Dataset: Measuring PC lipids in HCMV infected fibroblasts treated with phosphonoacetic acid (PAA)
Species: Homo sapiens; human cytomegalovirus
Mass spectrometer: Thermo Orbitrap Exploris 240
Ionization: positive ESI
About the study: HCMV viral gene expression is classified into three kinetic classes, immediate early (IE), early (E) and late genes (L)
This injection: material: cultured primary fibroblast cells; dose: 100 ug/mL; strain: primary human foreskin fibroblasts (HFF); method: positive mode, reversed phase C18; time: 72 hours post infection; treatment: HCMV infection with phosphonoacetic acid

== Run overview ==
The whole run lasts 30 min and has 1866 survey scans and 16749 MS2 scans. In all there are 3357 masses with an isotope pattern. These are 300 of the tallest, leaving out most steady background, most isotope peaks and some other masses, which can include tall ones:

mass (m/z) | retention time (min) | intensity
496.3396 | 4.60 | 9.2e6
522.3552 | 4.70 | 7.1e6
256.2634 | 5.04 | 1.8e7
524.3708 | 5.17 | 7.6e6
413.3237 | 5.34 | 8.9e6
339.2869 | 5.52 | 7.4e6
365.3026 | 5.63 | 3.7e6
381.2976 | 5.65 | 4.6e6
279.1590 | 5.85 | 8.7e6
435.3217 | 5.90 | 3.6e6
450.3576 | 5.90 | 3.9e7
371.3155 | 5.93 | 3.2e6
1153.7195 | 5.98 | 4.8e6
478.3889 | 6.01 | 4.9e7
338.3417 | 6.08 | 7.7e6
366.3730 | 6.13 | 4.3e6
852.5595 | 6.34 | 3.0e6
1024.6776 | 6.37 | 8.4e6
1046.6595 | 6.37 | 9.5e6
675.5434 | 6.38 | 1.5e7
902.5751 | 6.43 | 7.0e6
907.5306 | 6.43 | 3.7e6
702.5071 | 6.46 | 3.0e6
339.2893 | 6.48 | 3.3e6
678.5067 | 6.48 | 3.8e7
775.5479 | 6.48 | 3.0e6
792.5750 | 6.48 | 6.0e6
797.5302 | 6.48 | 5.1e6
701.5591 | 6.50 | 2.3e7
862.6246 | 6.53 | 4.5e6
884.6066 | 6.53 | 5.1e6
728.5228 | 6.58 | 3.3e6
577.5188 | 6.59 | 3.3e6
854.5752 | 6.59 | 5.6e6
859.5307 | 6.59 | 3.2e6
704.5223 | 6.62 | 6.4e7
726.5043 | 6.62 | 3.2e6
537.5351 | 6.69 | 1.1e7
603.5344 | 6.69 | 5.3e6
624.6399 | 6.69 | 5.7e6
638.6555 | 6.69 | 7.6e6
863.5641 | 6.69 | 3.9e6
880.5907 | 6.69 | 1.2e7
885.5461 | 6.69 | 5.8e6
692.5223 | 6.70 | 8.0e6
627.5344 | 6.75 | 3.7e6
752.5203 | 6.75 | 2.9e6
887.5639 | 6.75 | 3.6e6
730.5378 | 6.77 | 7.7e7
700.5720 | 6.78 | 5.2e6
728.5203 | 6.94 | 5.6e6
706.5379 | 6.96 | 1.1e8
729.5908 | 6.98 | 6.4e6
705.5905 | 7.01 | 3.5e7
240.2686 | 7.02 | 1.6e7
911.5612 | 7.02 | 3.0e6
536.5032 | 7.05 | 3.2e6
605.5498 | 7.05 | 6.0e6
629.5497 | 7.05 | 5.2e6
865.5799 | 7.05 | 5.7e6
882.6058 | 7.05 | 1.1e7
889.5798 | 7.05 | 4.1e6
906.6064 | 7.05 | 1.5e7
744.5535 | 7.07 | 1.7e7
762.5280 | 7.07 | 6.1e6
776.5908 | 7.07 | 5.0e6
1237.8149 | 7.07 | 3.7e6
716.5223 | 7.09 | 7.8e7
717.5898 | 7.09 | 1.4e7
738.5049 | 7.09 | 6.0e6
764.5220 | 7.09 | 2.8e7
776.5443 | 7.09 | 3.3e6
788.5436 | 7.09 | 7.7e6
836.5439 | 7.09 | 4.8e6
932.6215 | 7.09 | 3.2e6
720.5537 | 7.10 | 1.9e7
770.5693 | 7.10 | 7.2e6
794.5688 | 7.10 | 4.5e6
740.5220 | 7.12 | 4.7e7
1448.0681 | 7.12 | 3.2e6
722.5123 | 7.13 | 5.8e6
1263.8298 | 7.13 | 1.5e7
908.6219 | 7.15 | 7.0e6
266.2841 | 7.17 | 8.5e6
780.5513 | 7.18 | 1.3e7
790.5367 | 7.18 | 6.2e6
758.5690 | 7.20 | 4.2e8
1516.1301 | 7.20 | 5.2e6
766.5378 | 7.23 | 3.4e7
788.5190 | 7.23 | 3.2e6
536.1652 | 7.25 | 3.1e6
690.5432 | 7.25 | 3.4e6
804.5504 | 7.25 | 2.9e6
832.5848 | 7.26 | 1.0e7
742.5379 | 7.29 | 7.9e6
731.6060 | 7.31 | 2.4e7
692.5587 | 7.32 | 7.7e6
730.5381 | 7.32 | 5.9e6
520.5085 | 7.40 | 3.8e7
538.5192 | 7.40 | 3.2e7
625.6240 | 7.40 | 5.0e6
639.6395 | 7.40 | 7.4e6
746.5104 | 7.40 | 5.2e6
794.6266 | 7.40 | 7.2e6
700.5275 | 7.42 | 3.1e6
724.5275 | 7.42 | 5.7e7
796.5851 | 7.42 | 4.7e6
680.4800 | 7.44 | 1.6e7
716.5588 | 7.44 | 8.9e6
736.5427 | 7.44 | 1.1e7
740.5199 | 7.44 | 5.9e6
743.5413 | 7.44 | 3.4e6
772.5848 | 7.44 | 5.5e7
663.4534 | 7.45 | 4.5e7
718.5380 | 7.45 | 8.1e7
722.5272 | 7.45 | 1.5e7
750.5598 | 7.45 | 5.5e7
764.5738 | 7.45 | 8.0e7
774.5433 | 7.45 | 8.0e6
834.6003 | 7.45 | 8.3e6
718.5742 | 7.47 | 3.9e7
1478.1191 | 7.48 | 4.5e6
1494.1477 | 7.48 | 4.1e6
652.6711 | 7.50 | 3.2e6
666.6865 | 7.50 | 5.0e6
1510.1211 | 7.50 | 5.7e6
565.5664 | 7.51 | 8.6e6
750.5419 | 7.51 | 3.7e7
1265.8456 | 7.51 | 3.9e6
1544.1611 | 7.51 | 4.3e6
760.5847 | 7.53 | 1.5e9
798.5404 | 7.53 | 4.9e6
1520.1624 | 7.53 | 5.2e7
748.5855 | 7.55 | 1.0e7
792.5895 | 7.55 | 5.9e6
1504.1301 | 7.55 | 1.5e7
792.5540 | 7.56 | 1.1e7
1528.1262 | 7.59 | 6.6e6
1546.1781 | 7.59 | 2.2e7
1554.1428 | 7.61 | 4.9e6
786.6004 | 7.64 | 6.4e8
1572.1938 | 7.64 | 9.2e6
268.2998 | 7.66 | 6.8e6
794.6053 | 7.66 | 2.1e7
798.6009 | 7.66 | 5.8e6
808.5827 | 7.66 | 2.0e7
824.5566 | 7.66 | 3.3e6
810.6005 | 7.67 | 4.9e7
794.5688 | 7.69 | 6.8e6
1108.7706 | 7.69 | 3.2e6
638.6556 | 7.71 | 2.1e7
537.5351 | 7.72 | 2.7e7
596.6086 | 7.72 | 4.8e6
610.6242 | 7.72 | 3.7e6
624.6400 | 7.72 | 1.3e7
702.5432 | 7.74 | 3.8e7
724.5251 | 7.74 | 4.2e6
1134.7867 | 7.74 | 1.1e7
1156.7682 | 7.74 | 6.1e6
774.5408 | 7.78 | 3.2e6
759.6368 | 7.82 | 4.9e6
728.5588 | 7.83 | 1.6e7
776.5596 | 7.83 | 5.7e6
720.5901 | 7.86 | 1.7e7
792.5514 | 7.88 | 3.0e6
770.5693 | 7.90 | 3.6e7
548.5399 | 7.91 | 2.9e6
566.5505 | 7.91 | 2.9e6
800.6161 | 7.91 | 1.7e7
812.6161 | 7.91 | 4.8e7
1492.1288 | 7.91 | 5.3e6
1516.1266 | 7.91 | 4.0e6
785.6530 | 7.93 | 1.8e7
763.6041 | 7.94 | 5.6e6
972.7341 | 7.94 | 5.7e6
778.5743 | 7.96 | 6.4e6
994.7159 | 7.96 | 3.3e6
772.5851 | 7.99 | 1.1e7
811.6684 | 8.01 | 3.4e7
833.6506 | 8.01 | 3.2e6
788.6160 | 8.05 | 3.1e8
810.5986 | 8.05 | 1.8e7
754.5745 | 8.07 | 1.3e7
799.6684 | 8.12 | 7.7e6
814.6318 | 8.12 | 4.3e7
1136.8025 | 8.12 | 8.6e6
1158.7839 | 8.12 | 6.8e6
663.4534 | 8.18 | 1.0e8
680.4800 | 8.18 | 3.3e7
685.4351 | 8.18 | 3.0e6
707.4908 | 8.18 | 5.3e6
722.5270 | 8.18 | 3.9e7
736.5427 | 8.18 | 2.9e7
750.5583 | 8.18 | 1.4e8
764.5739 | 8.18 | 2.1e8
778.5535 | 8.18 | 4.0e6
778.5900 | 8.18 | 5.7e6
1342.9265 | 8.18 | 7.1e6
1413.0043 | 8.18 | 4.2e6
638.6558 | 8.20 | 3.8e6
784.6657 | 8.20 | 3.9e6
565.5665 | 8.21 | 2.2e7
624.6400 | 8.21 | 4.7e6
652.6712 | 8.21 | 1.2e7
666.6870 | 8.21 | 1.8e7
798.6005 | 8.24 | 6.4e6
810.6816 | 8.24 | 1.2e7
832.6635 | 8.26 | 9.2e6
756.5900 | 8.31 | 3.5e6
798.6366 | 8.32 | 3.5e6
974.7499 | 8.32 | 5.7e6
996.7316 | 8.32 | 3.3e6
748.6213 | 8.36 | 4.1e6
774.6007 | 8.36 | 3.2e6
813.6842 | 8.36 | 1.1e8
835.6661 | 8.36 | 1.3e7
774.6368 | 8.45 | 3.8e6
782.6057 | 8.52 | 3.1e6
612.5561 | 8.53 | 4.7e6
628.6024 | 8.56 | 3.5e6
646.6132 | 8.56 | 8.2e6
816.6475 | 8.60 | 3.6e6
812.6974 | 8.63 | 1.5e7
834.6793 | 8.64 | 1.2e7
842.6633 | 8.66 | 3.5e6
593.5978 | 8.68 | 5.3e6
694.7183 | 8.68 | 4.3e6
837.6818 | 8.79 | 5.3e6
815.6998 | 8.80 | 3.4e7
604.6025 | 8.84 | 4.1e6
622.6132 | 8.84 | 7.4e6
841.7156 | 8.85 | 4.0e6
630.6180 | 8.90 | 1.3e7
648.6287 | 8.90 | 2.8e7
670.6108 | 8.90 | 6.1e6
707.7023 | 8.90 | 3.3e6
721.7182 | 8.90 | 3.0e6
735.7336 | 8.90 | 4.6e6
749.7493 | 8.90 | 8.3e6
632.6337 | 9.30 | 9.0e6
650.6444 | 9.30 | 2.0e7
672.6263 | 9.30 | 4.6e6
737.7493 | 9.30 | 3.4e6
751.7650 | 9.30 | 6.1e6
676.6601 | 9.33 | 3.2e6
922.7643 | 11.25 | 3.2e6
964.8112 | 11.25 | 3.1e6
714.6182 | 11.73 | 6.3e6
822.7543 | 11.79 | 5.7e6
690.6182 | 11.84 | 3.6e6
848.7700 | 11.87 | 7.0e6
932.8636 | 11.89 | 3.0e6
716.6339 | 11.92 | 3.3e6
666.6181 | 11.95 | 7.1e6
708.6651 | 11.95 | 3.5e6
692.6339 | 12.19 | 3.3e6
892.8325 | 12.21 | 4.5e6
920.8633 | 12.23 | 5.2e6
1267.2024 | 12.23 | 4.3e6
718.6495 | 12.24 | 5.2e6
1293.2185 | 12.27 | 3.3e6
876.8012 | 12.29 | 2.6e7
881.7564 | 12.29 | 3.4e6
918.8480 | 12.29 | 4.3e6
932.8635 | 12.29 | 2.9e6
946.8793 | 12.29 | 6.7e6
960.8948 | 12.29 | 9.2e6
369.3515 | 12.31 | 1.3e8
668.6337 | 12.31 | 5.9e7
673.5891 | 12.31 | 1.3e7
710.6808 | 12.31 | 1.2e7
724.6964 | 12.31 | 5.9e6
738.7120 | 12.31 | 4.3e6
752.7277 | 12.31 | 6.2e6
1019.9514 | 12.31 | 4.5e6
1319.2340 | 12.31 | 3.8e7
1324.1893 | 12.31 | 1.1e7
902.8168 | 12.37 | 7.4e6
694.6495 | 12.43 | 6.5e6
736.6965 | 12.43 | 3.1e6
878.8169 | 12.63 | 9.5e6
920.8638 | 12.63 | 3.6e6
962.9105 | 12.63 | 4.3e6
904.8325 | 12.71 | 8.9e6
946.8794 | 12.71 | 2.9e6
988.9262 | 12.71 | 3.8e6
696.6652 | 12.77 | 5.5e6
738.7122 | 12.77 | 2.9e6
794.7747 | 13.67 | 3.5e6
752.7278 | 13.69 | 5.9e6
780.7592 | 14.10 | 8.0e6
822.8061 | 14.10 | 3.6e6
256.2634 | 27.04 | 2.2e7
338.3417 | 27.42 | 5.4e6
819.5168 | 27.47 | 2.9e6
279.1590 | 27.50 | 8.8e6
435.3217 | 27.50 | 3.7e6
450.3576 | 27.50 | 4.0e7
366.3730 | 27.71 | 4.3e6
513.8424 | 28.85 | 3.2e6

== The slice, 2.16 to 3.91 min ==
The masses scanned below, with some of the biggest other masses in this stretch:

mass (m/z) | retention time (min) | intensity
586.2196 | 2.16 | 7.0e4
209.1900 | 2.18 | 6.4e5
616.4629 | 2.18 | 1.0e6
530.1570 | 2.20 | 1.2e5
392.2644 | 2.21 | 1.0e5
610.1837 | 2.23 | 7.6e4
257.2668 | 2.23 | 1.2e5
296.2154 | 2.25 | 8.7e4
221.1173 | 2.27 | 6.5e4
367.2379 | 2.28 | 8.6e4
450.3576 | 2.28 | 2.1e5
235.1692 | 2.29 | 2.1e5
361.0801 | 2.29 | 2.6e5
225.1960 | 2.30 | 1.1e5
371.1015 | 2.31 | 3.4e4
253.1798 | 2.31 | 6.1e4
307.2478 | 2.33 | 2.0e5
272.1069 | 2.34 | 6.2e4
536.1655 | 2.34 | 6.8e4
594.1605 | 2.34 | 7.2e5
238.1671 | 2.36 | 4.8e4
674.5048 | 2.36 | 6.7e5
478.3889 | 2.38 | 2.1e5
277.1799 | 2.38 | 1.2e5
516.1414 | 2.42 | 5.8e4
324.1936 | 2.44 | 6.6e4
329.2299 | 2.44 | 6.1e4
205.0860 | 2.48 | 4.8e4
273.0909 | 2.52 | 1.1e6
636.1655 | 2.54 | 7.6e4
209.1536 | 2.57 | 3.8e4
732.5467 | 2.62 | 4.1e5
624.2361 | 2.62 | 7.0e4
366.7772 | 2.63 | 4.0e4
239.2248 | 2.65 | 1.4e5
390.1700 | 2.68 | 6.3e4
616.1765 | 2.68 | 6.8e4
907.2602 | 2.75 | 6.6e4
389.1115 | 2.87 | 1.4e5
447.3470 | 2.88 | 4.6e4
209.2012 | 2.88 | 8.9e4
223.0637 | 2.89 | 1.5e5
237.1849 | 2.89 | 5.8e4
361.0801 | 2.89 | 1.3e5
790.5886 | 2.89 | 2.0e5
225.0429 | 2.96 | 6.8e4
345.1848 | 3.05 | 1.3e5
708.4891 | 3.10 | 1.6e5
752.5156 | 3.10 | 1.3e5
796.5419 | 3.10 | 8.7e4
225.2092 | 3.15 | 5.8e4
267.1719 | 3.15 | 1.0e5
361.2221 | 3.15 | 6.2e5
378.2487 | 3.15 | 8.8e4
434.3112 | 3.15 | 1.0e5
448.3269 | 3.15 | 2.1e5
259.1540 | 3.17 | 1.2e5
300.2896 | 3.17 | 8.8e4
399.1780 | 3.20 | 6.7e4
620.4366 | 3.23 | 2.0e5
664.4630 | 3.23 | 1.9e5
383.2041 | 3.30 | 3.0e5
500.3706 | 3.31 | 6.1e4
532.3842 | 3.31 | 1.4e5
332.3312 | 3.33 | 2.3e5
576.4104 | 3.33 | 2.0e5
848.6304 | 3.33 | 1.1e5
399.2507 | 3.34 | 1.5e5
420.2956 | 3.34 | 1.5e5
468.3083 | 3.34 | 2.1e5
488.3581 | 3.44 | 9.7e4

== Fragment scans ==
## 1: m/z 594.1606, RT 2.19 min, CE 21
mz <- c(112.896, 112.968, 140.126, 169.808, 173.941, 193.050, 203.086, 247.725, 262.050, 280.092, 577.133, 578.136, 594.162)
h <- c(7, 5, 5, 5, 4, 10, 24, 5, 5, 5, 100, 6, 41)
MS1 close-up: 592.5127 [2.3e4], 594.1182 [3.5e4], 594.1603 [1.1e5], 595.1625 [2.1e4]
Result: Ion formula probably C30H28NO12+. (p = 0.53)

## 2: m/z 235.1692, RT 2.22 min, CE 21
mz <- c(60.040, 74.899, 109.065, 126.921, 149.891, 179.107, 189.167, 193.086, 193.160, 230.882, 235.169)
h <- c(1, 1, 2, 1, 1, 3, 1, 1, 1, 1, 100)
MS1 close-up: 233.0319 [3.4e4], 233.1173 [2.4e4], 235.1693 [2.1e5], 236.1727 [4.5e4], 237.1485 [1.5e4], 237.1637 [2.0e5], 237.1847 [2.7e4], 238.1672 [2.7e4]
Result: Ion C15H23O2+, likely [M+H]+ of C15H22O2; structure open.

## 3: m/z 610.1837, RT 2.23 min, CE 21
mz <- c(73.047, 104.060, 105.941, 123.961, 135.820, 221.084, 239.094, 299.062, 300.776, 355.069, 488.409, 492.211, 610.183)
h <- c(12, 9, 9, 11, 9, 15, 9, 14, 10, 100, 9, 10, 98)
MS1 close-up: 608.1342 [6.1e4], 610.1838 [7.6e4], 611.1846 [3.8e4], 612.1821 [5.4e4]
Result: Likely siloxane background ion. This scan alone may not settle the call. (p = 0.93)

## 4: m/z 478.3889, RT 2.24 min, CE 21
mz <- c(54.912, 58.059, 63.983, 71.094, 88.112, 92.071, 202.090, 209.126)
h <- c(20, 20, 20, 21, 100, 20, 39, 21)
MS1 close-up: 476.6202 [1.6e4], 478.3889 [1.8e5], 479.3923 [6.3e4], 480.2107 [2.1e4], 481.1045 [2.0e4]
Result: Ion formula probably C29H52NO4+. Some main peaks are unassigned, so the spectrum may be mixed.

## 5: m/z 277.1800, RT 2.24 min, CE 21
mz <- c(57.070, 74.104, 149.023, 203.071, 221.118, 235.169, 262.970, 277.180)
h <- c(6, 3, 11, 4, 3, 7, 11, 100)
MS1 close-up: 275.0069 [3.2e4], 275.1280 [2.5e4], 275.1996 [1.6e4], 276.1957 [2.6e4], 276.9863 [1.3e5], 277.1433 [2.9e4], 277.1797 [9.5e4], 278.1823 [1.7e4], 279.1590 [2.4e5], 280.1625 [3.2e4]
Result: Ion formula probably C17H25O3+. This scan alone may not settle the call. (p = 0.83) The spectrum may be mixed.
Possible structures for C17H24O3 [M+H]+ (probability):
  3,5-Di-tert-butyl-4-hydroxycinnamic acid, (E)-, CC(C)(C)c1cc(C=CC(=O)O)cc(C(C)(C)C)c1O 8%
  (3,6-ditert-butyl-2-formylphenyl) acetate, CC(=O)Oc1c(C(C)(C)C)ccc(C(C)(C)C)c1C=O 3%
  not listed 89%

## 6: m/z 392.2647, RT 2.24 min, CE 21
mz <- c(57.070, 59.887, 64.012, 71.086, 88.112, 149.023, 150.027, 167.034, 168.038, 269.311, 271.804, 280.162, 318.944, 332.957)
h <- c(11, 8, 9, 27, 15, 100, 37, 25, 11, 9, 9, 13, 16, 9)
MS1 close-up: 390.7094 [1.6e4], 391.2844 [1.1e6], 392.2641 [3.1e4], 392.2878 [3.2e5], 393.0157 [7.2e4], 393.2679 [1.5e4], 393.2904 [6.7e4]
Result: Ion formula probably C19H38NO7+. The call may need more than this one scan. (p = 0.70) The spectrum may be mixed.

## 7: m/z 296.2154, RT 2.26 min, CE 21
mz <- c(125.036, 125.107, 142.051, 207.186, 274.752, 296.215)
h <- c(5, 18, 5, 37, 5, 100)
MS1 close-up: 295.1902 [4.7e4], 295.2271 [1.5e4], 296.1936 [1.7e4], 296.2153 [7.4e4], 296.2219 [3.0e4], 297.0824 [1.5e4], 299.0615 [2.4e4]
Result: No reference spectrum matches. Candidate ion formulas, none certain: C16H30N3S+, score 0.59.

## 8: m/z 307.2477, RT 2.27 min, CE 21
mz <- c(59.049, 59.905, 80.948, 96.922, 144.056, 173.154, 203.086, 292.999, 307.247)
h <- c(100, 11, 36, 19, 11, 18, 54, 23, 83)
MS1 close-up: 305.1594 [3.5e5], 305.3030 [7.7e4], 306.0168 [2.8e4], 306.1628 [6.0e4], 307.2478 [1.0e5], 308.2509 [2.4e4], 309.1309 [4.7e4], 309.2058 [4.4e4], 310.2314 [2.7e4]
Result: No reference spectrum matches. No formula scored well.

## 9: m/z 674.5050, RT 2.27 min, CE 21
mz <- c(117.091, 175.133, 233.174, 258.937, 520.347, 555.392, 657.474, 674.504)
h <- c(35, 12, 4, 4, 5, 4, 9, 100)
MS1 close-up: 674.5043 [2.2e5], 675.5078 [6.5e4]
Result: [M+NH4]+ of C33H68O12; best candidate, uncertain: PPG (11), CC(O)COC(C)COC(C)COC(C)COC(C)COC(C)COC(C)COC(C)COC(C)COC(C)COC(C)CO. (p = 0.59). Likely class: Organooxygen compounds.
Possible structures for C33H68O12 [M+NH4]+ (probability):
  PPG (11), CC(O)COC(C)COC(C)COC(C)COC(C)COC(C)COC(C)COC(C)COC(C)COC(C)COC(C)CO 59%
  not listed 41%

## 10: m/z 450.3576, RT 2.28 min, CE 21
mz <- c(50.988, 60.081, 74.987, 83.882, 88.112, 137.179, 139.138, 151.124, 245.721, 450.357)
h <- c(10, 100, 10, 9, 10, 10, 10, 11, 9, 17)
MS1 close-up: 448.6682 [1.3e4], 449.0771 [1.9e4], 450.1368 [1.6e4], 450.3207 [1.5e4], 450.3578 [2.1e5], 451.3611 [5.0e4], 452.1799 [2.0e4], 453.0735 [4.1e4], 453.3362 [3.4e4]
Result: Ion formula probably C27H48NO4+. This scan alone may not settle the call. (p = 0.80)

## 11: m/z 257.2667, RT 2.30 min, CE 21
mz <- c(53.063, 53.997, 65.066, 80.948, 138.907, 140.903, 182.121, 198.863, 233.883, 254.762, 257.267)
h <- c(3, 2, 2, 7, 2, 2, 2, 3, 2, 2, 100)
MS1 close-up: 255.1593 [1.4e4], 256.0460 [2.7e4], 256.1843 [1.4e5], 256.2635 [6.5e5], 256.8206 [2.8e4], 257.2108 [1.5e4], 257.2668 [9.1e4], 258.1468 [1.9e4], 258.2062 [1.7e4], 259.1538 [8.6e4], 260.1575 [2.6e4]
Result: Likely inorganic or metal-containing ion. This scan alone may not settle the call. (p = 0.78)

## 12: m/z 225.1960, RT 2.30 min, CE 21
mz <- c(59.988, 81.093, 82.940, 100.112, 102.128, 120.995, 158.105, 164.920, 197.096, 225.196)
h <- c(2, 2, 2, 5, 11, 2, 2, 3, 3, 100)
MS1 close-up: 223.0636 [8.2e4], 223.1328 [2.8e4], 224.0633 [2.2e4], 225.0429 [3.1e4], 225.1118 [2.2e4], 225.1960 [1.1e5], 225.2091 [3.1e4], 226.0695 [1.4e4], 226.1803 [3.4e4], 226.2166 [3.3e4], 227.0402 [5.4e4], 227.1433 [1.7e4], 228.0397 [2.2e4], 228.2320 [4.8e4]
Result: [M+H]+ of C13H24N2O; best candidate, uncertain: Dicyclohexylurea, O=C(NC1CCCCC1)NC1CCCCC1.

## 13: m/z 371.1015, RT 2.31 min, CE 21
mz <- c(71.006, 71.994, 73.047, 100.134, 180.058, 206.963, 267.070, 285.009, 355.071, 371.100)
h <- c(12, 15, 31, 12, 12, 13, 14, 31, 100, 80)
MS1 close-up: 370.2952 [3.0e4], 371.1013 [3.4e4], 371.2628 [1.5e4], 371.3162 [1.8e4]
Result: Likely siloxane background ion. (p = 0.95)

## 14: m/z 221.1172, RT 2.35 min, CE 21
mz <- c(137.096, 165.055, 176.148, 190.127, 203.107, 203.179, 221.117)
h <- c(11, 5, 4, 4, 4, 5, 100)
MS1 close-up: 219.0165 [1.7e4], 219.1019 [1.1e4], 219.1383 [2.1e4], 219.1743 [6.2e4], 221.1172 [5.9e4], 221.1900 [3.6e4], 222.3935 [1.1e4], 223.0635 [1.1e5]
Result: Ion formula C13H17O3+; adduct and structure open. (p = 0.95)

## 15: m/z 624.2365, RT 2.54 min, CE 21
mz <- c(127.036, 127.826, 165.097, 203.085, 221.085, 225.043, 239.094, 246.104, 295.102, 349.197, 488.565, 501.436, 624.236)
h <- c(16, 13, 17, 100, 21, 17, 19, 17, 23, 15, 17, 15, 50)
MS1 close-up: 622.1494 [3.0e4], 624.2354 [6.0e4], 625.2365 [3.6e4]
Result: Best formula C33H30FN7O5 as [M+H]+; not identified further.

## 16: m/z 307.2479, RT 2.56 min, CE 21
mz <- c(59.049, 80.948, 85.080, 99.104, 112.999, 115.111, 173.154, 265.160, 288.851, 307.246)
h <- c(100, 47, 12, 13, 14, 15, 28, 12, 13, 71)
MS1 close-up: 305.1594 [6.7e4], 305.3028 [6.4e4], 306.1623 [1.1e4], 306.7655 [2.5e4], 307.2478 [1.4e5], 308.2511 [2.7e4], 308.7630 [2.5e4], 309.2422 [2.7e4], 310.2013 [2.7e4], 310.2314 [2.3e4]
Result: Ion C16H35O5+, likely [M+H]+ of C16H34O5; structure open. (p = 0.94).
Possible structures for C16H34O5 [M+H]+ (probability):
  3-[3-[3-(3-butoxypropoxy)propoxy]propoxy]propan-1-ol, CCCCOCCCOCCCOCCCOCCCO 34%
  CCCCOCC(C)OCC(C)OCC(C)OCC(C)O 25%
  2-[2-[2-(2-butoxypropoxy)propoxy]propoxy]propan-1-ol, CCCCOC(C)COC(C)COC(C)COC(C)CO 6%
  not listed 35%

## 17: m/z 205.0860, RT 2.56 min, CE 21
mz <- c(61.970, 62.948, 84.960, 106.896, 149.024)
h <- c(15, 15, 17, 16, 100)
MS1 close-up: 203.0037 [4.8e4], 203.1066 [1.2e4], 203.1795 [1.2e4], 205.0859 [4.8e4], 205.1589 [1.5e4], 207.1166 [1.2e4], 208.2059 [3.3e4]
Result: Ion formula C12H13O3+; adduct and structure open. (p = 0.92).
Possible structures for C12H14O4 [M+H-H2O]+ (probability):
  Monobutyl phthalate, CCCCOC(=O)c1ccccc1C(=O)O 10%
  not listed 90%

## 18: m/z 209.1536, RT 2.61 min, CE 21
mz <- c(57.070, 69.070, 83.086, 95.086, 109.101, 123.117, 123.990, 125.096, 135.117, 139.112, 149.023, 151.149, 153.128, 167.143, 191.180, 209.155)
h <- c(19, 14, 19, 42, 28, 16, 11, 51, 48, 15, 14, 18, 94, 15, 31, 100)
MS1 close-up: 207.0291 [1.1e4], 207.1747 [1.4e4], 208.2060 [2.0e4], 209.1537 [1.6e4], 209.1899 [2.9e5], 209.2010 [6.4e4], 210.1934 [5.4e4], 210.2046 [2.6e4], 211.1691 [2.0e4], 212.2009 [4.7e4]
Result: Ion formula C13H21O2+; adduct and structure open. (p = 0.99)

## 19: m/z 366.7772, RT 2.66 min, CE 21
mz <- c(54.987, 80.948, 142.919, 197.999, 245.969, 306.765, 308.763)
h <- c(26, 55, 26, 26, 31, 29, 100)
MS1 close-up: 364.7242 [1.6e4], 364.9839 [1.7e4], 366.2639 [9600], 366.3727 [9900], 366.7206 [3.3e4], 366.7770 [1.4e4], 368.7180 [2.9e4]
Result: Likely inorganic or metal-containing ion. (p = 0.65) The spectrum may be mixed.

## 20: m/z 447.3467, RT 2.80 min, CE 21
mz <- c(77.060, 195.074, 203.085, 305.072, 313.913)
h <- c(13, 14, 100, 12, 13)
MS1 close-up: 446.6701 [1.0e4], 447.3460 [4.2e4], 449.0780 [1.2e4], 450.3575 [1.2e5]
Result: Ion formula probably C28H47O4+.

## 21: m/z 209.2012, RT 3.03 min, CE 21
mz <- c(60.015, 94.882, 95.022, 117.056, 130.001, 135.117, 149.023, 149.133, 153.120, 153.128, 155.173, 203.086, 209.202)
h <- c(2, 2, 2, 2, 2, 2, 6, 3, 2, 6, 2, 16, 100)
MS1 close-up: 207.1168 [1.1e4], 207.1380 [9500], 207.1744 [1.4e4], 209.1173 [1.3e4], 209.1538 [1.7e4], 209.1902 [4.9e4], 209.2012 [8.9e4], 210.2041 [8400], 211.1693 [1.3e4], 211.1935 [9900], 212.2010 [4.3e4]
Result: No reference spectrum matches. No formula scored well.

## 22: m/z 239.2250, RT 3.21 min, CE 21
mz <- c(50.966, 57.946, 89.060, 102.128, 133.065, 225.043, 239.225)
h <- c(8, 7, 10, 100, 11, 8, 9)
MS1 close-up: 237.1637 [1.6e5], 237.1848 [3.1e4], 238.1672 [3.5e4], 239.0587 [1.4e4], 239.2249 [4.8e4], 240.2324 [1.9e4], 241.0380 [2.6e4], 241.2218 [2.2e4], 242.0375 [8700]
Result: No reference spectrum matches. No formula scored well.

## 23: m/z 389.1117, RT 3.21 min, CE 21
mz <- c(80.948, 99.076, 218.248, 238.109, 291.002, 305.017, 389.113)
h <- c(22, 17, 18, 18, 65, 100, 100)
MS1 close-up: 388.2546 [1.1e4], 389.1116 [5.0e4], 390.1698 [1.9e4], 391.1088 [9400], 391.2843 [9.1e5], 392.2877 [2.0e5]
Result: Likely metal adduct ion. (p = 0.75)

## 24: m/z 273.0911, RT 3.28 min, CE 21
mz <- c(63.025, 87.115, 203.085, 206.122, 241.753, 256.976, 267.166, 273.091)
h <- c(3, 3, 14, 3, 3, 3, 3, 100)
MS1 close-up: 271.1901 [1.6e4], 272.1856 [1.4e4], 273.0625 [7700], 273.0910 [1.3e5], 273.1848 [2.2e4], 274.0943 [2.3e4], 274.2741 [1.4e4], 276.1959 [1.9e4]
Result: Ion formula probably C19H13O2+. This scan alone may not settle the call.

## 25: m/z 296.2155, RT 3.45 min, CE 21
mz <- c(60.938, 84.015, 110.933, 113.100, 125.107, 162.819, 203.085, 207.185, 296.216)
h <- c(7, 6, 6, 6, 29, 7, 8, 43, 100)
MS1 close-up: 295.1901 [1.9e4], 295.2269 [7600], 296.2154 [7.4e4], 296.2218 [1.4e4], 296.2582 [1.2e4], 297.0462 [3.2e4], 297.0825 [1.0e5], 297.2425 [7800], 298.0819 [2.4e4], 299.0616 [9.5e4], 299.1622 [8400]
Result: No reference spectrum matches. Candidate ion formulas, none certain: C16H30N3S+, score 0.38.

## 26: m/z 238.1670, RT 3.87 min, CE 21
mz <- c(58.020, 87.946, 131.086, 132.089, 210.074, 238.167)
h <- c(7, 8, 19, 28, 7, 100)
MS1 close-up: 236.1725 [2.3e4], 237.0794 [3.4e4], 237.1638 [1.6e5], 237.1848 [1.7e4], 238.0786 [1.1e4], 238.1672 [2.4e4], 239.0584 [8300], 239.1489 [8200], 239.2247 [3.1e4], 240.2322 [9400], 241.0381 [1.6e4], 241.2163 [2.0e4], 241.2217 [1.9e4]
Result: Ion formula C18H21+; adduct and structure open. The selected precursor is its M+1 isotope peak.

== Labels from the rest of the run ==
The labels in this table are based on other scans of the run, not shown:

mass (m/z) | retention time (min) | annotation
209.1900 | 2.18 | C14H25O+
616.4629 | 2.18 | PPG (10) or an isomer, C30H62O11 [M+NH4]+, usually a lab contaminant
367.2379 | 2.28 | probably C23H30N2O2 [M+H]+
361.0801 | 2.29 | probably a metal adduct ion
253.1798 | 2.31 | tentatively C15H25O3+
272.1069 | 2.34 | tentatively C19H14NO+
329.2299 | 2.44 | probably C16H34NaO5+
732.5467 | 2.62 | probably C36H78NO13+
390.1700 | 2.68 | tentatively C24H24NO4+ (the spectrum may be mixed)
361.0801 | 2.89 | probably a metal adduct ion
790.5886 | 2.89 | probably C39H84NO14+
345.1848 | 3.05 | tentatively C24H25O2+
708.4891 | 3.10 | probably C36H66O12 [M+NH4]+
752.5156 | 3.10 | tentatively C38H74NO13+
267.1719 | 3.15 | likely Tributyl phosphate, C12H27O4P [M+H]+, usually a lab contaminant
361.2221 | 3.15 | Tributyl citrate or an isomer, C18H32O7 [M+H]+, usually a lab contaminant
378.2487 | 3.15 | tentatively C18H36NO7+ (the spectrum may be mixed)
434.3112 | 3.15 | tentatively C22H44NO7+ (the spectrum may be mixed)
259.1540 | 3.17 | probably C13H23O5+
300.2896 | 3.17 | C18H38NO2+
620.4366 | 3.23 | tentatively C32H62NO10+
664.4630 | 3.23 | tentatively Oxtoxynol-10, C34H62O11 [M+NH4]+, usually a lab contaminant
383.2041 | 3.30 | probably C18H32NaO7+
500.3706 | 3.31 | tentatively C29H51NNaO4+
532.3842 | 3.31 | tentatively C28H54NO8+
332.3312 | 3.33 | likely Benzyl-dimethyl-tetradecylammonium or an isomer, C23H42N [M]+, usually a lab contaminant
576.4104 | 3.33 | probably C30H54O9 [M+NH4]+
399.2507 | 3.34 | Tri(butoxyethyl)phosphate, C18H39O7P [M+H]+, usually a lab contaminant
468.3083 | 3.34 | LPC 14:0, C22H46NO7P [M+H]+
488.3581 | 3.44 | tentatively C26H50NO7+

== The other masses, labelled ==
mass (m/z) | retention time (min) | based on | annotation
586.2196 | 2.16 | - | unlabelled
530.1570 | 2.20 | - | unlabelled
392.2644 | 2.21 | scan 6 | tentatively C19H38NO7+ (the spectrum may be mixed)
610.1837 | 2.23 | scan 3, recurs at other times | probably a siloxane background ion (perhaps background, or a peak's tail)
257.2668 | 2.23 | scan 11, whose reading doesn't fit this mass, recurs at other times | unlabelled (perhaps background, or a peak's tail)
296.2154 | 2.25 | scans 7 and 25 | unlabelled
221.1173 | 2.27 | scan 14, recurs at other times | C13H17O3+ (perhaps background, or a peak's tail)
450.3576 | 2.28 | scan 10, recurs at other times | tentatively C27H48NO4+ (perhaps background, or a peak's tail)
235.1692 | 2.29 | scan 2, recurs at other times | probably C15H22O2 [M+H]+ (perhaps background, or a peak's tail)
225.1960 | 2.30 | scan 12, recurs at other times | tentatively Dicyclohexylurea, C13H24N2O [M+H]+, usually a lab contaminant (perhaps background, or a peak's tail)
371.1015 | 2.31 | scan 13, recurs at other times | probably a siloxane background ion (perhaps background, or a peak's tail)
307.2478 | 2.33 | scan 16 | probably C16H34O5 [M+H]+
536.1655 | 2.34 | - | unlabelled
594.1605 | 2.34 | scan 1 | tentatively C30H28NO12+
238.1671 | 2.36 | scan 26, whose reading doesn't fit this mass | unlabelled
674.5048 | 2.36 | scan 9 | tentatively PPG (11), C33H68O12 [M+NH4]+, usually a lab contaminant
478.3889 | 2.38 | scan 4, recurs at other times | tentatively C29H52NO4+ (the spectrum may be mixed) (perhaps background, or a peak's tail)
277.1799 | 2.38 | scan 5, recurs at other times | tentatively C17H25O3+ (the spectrum may be mixed) (perhaps background, or a peak's tail)
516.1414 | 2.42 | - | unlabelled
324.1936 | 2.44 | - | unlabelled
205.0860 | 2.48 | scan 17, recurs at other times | C12H13O3+ (perhaps background, or a peak's tail)
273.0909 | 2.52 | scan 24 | tentatively C19H13O2+
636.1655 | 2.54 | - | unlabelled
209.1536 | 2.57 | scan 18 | C13H21O2+
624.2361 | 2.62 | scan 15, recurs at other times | probably C33H30FN7O5 [M+H]+ (perhaps background, or a peak's tail)
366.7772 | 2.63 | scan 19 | probably an inorganic or metal-containing ion
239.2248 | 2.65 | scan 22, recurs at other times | unlabelled (perhaps background, or a peak's tail)
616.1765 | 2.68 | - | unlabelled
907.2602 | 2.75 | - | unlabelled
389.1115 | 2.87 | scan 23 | probably a metal adduct ion
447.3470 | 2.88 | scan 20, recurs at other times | tentatively C28H47O4+ (perhaps background, or a peak's tail)
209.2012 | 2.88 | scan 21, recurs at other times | unlabelled (perhaps background, or a peak's tail)
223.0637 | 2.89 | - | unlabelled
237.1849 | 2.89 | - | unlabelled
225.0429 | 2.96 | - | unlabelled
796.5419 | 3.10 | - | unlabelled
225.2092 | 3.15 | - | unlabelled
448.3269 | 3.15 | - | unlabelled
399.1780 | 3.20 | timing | probably [M+K]+ of the molecule that gives 361.2221 (Tributyl citrate or an isomer), usually a lab contaminant
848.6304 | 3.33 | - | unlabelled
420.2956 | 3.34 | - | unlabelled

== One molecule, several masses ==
- At 3.15 min, 2 masses probably come from one molecule, Tributyl citrate or an isomer (C18H32O7), usually a lab contaminant: 361.2221 [M+H]+ and 399.1780 [M+K]+.